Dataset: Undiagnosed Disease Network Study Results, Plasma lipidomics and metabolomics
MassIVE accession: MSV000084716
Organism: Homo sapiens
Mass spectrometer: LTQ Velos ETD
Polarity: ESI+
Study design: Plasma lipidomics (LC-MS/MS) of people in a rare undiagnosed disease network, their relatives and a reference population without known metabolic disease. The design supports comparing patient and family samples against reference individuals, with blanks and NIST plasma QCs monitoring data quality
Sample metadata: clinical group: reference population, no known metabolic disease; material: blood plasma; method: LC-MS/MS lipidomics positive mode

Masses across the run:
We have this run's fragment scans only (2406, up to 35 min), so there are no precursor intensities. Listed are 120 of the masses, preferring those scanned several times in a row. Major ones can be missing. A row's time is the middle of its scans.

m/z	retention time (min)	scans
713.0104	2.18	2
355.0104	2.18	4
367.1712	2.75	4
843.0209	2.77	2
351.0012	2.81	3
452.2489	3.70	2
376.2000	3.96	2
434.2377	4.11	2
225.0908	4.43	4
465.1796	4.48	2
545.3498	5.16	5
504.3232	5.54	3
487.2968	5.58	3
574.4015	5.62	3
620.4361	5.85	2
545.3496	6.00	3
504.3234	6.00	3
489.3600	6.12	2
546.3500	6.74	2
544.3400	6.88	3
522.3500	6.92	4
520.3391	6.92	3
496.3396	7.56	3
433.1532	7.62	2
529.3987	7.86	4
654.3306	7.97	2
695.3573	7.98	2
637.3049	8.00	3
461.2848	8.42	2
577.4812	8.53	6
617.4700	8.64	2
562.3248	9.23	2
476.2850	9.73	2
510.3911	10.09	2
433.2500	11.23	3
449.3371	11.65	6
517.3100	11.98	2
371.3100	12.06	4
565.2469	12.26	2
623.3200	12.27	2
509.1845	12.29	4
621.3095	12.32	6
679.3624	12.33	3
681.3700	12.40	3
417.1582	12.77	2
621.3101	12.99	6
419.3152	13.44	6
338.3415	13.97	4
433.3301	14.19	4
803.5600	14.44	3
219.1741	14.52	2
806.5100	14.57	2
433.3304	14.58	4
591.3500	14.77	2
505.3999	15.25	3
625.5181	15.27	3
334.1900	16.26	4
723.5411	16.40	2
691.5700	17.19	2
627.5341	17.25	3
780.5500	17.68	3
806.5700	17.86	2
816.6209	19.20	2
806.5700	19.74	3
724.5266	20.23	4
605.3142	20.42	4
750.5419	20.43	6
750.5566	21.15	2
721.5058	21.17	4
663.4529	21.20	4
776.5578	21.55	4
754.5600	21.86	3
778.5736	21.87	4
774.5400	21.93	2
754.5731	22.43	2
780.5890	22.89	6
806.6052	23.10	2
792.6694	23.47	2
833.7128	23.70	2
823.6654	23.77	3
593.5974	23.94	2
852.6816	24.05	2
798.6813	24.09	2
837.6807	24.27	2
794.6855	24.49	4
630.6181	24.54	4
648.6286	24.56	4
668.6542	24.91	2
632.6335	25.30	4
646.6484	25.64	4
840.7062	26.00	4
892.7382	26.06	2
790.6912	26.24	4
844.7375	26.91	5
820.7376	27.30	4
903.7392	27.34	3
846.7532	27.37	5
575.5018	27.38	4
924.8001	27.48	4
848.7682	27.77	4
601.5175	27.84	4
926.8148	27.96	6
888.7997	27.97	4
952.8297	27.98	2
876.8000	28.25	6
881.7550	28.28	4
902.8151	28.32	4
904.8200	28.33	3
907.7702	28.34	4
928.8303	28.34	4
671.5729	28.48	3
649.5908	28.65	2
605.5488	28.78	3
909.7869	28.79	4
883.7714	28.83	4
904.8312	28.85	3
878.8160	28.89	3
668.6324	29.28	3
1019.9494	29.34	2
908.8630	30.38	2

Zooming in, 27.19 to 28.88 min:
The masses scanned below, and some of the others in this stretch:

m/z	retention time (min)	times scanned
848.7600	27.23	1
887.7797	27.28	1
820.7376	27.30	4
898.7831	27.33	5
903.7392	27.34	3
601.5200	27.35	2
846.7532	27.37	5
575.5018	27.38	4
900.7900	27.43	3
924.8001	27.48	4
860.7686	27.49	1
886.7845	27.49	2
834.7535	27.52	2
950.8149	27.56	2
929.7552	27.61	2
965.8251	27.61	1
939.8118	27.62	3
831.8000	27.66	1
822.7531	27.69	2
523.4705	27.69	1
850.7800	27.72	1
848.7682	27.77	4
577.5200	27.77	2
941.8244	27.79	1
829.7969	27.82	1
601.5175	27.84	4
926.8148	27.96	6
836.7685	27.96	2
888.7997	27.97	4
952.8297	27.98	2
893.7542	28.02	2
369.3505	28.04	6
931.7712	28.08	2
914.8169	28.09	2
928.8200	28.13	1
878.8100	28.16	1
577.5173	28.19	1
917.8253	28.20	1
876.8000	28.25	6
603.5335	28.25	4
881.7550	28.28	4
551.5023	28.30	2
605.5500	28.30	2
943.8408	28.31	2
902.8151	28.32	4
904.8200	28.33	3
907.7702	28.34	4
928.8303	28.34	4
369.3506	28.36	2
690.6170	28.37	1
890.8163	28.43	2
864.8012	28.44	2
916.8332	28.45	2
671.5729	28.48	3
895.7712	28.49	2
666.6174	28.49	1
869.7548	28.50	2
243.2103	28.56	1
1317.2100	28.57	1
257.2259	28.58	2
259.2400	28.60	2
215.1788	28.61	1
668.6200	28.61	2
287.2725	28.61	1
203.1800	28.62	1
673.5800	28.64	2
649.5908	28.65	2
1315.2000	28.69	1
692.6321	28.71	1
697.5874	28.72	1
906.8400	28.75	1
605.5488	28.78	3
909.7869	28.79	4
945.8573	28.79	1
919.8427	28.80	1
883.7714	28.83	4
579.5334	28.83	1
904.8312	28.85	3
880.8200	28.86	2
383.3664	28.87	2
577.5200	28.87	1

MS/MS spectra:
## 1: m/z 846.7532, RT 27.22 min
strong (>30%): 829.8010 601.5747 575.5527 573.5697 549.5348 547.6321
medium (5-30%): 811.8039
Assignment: Ion formula probably C53H100NO6+. This scan alone may not settle the call.

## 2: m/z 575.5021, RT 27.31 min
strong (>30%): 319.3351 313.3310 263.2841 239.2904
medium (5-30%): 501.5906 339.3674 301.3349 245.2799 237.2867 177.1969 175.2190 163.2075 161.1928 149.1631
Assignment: The ion is C37H67O4+. This scan alone may not settle the call.

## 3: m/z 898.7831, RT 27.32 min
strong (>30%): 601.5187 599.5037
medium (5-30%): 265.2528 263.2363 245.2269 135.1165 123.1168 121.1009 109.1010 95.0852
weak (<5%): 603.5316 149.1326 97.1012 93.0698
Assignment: Level 3: TG 54:5 | C57H100O6 | [M+NH4]+.
Annotated peaks: 601.5187: C39H69O4+ | 599.5037: C39H67O4+ | 265.2528: C18H33O+ | 263.2363: C18H31O+ | 245.2269: C18H29+ | 149.1326: C11H17+ | 135.1165: C10H15+ | 123.1168: C9H15+ | 121.1009: C9H13+ | 109.1010: C8H13+ | 97.1012: C7H13+ | 95.0852: C7H11+ | 93.0698: C7H9+

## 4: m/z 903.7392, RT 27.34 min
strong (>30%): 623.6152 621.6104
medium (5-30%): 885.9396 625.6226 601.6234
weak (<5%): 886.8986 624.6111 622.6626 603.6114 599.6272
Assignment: Comes out with scan 3, and the two masses fit one molecule, C57H100O6, as [M+NH4]+ there and [M+Na]+ here. That would make the ion C57H100NaO6+.

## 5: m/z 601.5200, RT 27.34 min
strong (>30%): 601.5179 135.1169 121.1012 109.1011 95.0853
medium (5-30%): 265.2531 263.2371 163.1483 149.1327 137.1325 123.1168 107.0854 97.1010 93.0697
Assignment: Ion C39H69O4+, likely [M+H-H2O]+ of C39H70O5; structure open.
Annotated peaks: 601.5179: C39H69O4+ (precursor) | 265.2531: C18H33O+ | 263.2371: C18H31O+ | 163.1483: C12H19+ | 149.1327: C11H17+ | 137.1325: C10H17+ | 135.1169: C10H15+ | 123.1168: C9H15+ | 121.1012: C9H13+ | 109.1011: C8H13+ | 107.0854: C8H11+ | 97.1010: C7H13+ | 95.0853: C7H11+ | 93.0697: C7H9+

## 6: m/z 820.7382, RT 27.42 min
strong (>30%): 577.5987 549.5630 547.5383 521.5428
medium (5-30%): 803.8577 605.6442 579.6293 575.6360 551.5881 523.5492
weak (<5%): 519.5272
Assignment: The ion is C51H98NO6+. This scan alone may not settle the call.

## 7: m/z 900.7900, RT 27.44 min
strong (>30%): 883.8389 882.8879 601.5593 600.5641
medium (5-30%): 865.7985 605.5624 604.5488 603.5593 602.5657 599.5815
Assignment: Ion formula probably C57H104NO6+. The selected precursor is its M+2 isotope peak.

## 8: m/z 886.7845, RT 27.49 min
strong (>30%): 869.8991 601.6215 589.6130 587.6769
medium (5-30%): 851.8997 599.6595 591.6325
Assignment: Ion formula probably C56H104NO6+.

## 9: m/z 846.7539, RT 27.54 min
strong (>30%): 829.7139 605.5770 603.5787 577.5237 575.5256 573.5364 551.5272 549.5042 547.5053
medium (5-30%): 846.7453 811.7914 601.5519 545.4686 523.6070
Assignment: Ion formula probably C53H100NO6+.

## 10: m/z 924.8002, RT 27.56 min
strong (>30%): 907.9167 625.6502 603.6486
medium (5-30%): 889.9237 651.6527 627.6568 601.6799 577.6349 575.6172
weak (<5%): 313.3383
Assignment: The ion is C59H106NO6+. This scan alone may not settle the call.

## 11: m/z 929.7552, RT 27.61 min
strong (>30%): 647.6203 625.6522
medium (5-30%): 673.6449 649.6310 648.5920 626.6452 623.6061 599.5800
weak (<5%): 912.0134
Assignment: The ion is C59H102NaO6+. This scan alone may not settle the call.

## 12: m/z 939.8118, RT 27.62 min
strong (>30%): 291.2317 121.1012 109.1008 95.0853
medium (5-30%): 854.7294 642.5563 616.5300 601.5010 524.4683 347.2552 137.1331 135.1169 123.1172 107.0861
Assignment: Ion formula probably C59H107N2O6+. This ion alone may not settle the call.
Annotated peaks: 616.5300: C39H70NO4+ | 524.4683: C32H62NO4+ | 347.2552: C17H35N2O5+ | 291.2317: C19H31O2+ | 137.1331: C10H17+ | 135.1169: C10H15+ | 123.1172: C9H15+ | 121.1012: C9H13+ | 109.1008: C8H13+ | 107.0861: C8H11+ | 95.0853: C7H11+

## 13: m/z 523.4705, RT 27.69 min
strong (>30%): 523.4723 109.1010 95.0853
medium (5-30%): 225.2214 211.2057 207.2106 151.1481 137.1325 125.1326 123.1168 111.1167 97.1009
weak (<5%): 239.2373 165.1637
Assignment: The ion is C33H63O4+. Likely class: Glycerolipids.
Annotated peaks: 523.4723: C33H63O4+ (precursor) | 239.2373: C16H31O+ | 225.2214: C15H29O+ | 211.2057: C14H27O+ | 207.2106: C15H27+ | 165.1637: C12H21+ | 151.1481: C11H19+ | 137.1325: C10H17+ | 125.1326: C9H17+ | 123.1168: C9H15+ | 111.1167: C8H15+ | 109.1010: C8H13+ | 97.1009: C7H13+ | 95.0853: C7H11+

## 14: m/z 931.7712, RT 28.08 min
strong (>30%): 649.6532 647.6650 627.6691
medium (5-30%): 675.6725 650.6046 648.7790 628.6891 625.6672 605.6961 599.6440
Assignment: The ion is C59H104NaO6+. This scan alone may not settle the call.

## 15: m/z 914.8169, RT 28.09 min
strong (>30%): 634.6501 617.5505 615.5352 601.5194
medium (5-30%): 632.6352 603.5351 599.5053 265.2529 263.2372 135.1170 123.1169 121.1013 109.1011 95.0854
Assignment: The ion is C58H108NO6+. Likely class: Glycerolipids.
Annotated peaks: 634.6501: C42H84NO2+ | 632.6352: C42H82NO2+ | 617.5505: C40H73O4+ | 615.5352: C40H71O4+ | 603.5351: C39H71O4+ | 601.5194: C39H69O4+ | 599.5053: C39H67O4+ | 265.2529: C18H33O+ | 263.2372: C18H31O+ | 135.1170: C10H15+ | 123.1169: C9H15+ | 121.1013: C9H13+ | 109.1011: C8H13+ | 95.0854: C7H11+

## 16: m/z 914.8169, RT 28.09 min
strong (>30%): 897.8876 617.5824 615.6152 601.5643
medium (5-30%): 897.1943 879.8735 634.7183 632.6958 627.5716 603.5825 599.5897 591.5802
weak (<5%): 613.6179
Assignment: Ion formula probably C58H108NO6+.

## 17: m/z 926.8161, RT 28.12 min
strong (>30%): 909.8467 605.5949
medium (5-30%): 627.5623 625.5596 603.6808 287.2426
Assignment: The ion is C59H108NO6+. This scan alone may not settle the call.

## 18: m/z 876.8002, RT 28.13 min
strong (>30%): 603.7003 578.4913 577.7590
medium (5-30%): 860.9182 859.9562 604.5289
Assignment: Ion formula probably C55H106NO6+.

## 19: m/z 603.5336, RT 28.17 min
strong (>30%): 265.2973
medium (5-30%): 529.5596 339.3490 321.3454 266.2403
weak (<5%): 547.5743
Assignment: The ion is C39H71O4+. This scan alone may not settle the call.

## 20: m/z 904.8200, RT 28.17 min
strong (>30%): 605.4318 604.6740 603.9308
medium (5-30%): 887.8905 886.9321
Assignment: Ion formula probably C57H108NO6+. The selected precursor is its M+2 isotope peak.

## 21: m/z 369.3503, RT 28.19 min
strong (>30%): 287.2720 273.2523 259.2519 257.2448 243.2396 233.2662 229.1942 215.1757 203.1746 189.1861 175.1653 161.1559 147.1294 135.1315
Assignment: Ion formula probably C27H45+. This scan alone may not settle the call. Much of the strong signal is not assigned to this ion.

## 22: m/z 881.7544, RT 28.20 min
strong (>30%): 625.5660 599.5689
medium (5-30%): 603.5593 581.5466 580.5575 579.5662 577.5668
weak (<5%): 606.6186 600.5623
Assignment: The ion is C55H102NaO6+. This scan alone may not settle the call.

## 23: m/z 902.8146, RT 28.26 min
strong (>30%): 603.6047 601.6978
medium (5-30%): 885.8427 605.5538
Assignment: Ion formula probably C57H108NO6+.

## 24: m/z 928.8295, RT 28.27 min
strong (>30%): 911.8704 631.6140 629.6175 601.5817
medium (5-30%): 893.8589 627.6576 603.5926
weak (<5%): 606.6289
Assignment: Ion formula probably C59H110NO6+. This scan alone may not settle the call.

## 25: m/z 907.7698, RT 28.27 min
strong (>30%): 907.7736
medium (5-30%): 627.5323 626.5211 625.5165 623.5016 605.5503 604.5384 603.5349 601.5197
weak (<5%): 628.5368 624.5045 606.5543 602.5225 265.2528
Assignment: Ion C57H104NaO6+, likely [M+Na]+ of C57H104O6; structure open.
Annotated peaks: 907.7736: C57H104NaO6+ (precursor) | 623.5016: C39H68NaO4+ | 605.5503: C39H73O4+ | 603.5349: C39H71O4+ | 601.5197: C39H69O4+ | 265.2528: C18H33O+

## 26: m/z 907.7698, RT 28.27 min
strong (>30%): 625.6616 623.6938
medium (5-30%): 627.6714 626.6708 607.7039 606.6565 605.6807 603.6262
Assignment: Ion C57H104NaO6+, likely [M+Na]+ of C57H104O6; structure open. Likely class: Glycerolipids. This scan alone may not settle the call.

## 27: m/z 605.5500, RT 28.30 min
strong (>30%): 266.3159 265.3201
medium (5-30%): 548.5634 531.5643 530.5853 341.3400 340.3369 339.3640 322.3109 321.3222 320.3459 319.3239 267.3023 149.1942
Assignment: The ion is C39H73O4+. This scan alone may not settle the call.

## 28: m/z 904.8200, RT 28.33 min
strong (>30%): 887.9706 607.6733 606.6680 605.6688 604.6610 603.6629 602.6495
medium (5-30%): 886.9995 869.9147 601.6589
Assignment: Ion formula probably C57H108NO6+. The selected precursor is its M+2 isotope peak.

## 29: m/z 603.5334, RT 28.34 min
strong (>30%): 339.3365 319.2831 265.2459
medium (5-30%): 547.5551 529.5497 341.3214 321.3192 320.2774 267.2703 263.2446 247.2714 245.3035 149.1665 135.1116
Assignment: Ion formula probably C39H71O4+.

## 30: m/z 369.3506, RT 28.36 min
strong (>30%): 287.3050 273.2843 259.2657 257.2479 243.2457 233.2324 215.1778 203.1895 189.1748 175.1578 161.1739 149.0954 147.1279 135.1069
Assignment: Ion formula probably C27H45+. This scan alone may not settle the call. Much of the strong signal is not assigned to this ion.

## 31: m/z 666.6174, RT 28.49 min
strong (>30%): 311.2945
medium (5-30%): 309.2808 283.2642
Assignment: Tentatively the lipid CE 18:2 (C45H76O2, [M+NH4]+). This scan alone may not settle the call.
Annotated peaks: 311.2945: C20H39O2+ | 283.2642: C18H35O2+

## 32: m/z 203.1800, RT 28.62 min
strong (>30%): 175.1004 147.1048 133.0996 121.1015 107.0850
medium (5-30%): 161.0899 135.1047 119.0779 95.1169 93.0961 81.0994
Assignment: Ion formula probably C15H23+. This scan alone may not settle the call. Much of the strong signal is not assigned to this ion.

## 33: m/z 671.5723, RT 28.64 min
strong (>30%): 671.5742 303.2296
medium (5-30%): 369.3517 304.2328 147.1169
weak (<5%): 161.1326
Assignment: Appears at about the same time as scan 31, and the two masses fit one molecule, C45H76O2, as [M+NH4]+ there and [M+Na]+ here. Tentatively the lipid CE 18:2 (C45H76O2, [M+Na]+).
Annotated peaks: 671.5742: C45H76NaO2+ (precursor) | 369.3517: C27H45+ | 303.2296: C18H32NaO2+ | 161.1326: C12H17+ | 147.1169: C11H15+

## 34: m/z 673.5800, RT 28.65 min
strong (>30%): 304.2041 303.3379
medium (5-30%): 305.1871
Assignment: The ion is C45H76NaO2+. The selected precursor is its M+2 isotope peak.

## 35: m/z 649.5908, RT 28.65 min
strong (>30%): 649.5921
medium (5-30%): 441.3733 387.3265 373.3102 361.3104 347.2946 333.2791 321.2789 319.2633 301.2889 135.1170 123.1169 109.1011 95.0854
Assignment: Ion formula probably C45H77O2+.
Annotated peaks: 649.5921: C45H77O2+ (precursor) | 441.3733: C30H49O2+ | 387.3265: C26H43O2+ | 373.3102: C25H41O2+ | 361.3104: C24H41O2+ | 347.2946: C23H39O2+ | 333.2791: C22H37O2+ | 321.2789: C21H37O2+ | 319.2633: C21H35O2+ | 301.2889: C22H37+ | 135.1170: C10H15+ | 123.1169: C9H15+ | 109.1011: C8H13+ | 95.0854: C7H11+

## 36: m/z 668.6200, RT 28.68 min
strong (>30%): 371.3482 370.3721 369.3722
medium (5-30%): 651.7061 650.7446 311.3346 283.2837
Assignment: Ion formula probably C41H82NO5+. This scan alone may not settle the call. Much of the strong signal is not assigned to this ion.

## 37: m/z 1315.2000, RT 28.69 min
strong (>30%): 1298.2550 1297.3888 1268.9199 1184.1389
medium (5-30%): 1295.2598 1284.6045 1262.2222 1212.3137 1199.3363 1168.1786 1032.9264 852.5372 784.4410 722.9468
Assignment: Ion formula probably C90H156NO4+. This ion alone may not settle the call.

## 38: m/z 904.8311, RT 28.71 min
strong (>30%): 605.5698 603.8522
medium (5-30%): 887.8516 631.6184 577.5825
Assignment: Ion formula probably C57H110NO6+.

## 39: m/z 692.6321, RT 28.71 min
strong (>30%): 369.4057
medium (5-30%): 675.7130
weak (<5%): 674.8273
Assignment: The ion is C47H82NO2+. This ion alone may not settle the call.

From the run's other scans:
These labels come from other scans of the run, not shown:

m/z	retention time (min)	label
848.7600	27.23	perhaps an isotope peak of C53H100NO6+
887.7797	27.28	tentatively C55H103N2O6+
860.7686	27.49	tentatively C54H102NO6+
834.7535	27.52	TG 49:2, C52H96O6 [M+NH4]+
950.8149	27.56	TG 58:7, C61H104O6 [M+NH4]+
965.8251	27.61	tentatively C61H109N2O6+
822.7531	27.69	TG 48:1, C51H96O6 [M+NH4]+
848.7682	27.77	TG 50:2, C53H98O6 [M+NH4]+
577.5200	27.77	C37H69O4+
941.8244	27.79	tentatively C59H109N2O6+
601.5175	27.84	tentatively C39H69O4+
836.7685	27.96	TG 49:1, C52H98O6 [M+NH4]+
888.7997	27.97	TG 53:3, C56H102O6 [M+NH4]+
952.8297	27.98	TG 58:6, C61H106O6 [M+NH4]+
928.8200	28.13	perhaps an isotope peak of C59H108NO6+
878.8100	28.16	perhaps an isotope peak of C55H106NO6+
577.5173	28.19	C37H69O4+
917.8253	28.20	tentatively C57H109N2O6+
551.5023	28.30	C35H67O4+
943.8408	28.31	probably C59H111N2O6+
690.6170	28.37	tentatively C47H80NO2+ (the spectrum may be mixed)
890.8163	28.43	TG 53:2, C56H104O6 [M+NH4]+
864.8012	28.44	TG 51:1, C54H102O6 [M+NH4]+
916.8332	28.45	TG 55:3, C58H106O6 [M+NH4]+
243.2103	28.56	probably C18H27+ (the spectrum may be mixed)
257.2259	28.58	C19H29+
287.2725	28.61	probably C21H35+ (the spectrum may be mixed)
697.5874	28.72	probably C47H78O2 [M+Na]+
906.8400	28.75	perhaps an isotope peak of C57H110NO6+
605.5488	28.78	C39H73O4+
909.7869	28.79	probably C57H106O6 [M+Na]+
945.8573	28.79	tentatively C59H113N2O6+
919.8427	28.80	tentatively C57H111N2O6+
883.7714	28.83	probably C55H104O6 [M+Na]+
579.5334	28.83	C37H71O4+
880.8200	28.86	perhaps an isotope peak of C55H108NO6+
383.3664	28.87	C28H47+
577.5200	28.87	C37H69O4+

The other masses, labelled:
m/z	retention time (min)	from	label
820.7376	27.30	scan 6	probably C51H98NO6+
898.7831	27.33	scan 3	TG 54:5, C57H100O6 [M+NH4]+
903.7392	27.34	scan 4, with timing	probably [M+Na]+ of the molecule that gives 898.7831 (TG 54:5)
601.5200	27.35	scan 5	probably C39H70O5 [M+H-H2O]+
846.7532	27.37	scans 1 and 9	tentatively C53H100NO6+
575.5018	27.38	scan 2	probably C37H67O4+
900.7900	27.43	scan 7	perhaps an isotope peak of C57H104NO6+
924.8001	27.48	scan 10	probably C59H106NO6+
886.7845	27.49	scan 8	tentatively C56H104NO6+
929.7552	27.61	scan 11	probably C59H102NaO6+
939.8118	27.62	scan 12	tentatively C59H107N2O6+
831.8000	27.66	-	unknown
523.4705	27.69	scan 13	C33H63O4+
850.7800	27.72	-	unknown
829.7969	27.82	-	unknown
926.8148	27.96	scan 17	probably C59H108NO6+
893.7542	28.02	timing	probably [M+Na]+ of the molecule that gives 888.7997 (TG 53:3)
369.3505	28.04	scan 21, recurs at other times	tentatively C27H45+ (the spectrum may be mixed) (perhaps background, or a peak's tail)
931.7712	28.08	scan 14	probably C59H104NaO6+
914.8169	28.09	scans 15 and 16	C58H108NO6+
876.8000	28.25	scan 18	tentatively C55H106NO6+
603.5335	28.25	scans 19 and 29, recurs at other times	probably C39H71O4+ (perhaps background, or a peak's tail)
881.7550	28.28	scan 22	probably C55H102NaO6+
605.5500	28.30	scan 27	probably C39H73O4+
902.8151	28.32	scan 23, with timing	probably [M+NH4]+ of the molecule that gives 907.7702 (C57H104O6)
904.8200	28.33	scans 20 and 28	perhaps an isotope peak of C57H108NO6+
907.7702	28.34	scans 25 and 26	probably C57H104O6 [M+Na]+
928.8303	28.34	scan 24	tentatively C59H110NO6+
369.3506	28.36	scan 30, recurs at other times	tentatively C27H45+ (the spectrum may be mixed) (perhaps background, or a peak's tail)
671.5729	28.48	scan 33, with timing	probably [M+Na]+ of the molecule that gives 666.6174 (tentatively CE 18:2)
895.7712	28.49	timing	probably [M+Na]+ of the molecule that gives 890.8163 (TG 53:2)
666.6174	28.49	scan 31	tentatively CE 18:2, C45H76O2 [M+NH4]+
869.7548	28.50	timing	probably [M+Na]+ of the molecule that gives 864.8012 (TG 51:1)
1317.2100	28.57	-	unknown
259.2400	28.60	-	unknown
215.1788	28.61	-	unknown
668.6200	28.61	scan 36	tentatively C41H82NO5+ (the spectrum may be mixed)
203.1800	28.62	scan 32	tentatively C15H23+ (the spectrum may be mixed)
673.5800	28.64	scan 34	perhaps an isotope peak of C45H76NaO2+
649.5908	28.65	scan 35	tentatively C45H77O2+
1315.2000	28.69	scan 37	tentatively C90H156NO4+
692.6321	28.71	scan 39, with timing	probably [M+NH4]+ of the molecule that gives 697.5874 (C47H78O2)
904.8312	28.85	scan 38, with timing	probably [M+NH4]+ of the molecule that gives 909.7869 (C57H106O6)

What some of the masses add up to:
- At 27.33 min, 2 masses probably come from one molecule, TG 54:5 (C57H100O6): 898.7831 [M+NH4]+ and 903.7392 [M+Na]+.
- At 27.97 min, 2 masses probably come from one molecule, TG 53:3 (C56H102O6): 888.7997 [M+NH4]+ and 893.7542 [M+Na]+.
- At 28.34 min, 2 masses probably come from one molecule, C57H104O6: 907.7702 [M+Na]+ and 902.8151 [M+NH4]+.
- At 28.43 min, 2 masses probably come from one molecule, TG 53:2 (C56H104O6): 890.8163 [M+NH4]+ and 895.7712 [M+Na]+.
- At 28.44 min, 2 masses probably come from one molecule, TG 51:1 (C54H102O6): 864.8012 [M+NH4]+ and 869.7548 [M+Na]+.
- At 28.49 min, 2 masses probably come from one molecule, tentatively CE 18:2 (C45H76O2): 666.6174 [M+NH4]+ and 671.5729 [M+Na]+.
- At 28.72 min, 2 masses probably come from one molecule, C47H78O2: 697.5874 [M+Na]+ and 692.6321 [M+NH4]+.
- At 28.79 min, 2 masses probably come from one molecule, C57H106O6: 909.7869 [M+Na]+ and 904.8312 [M+NH4]+.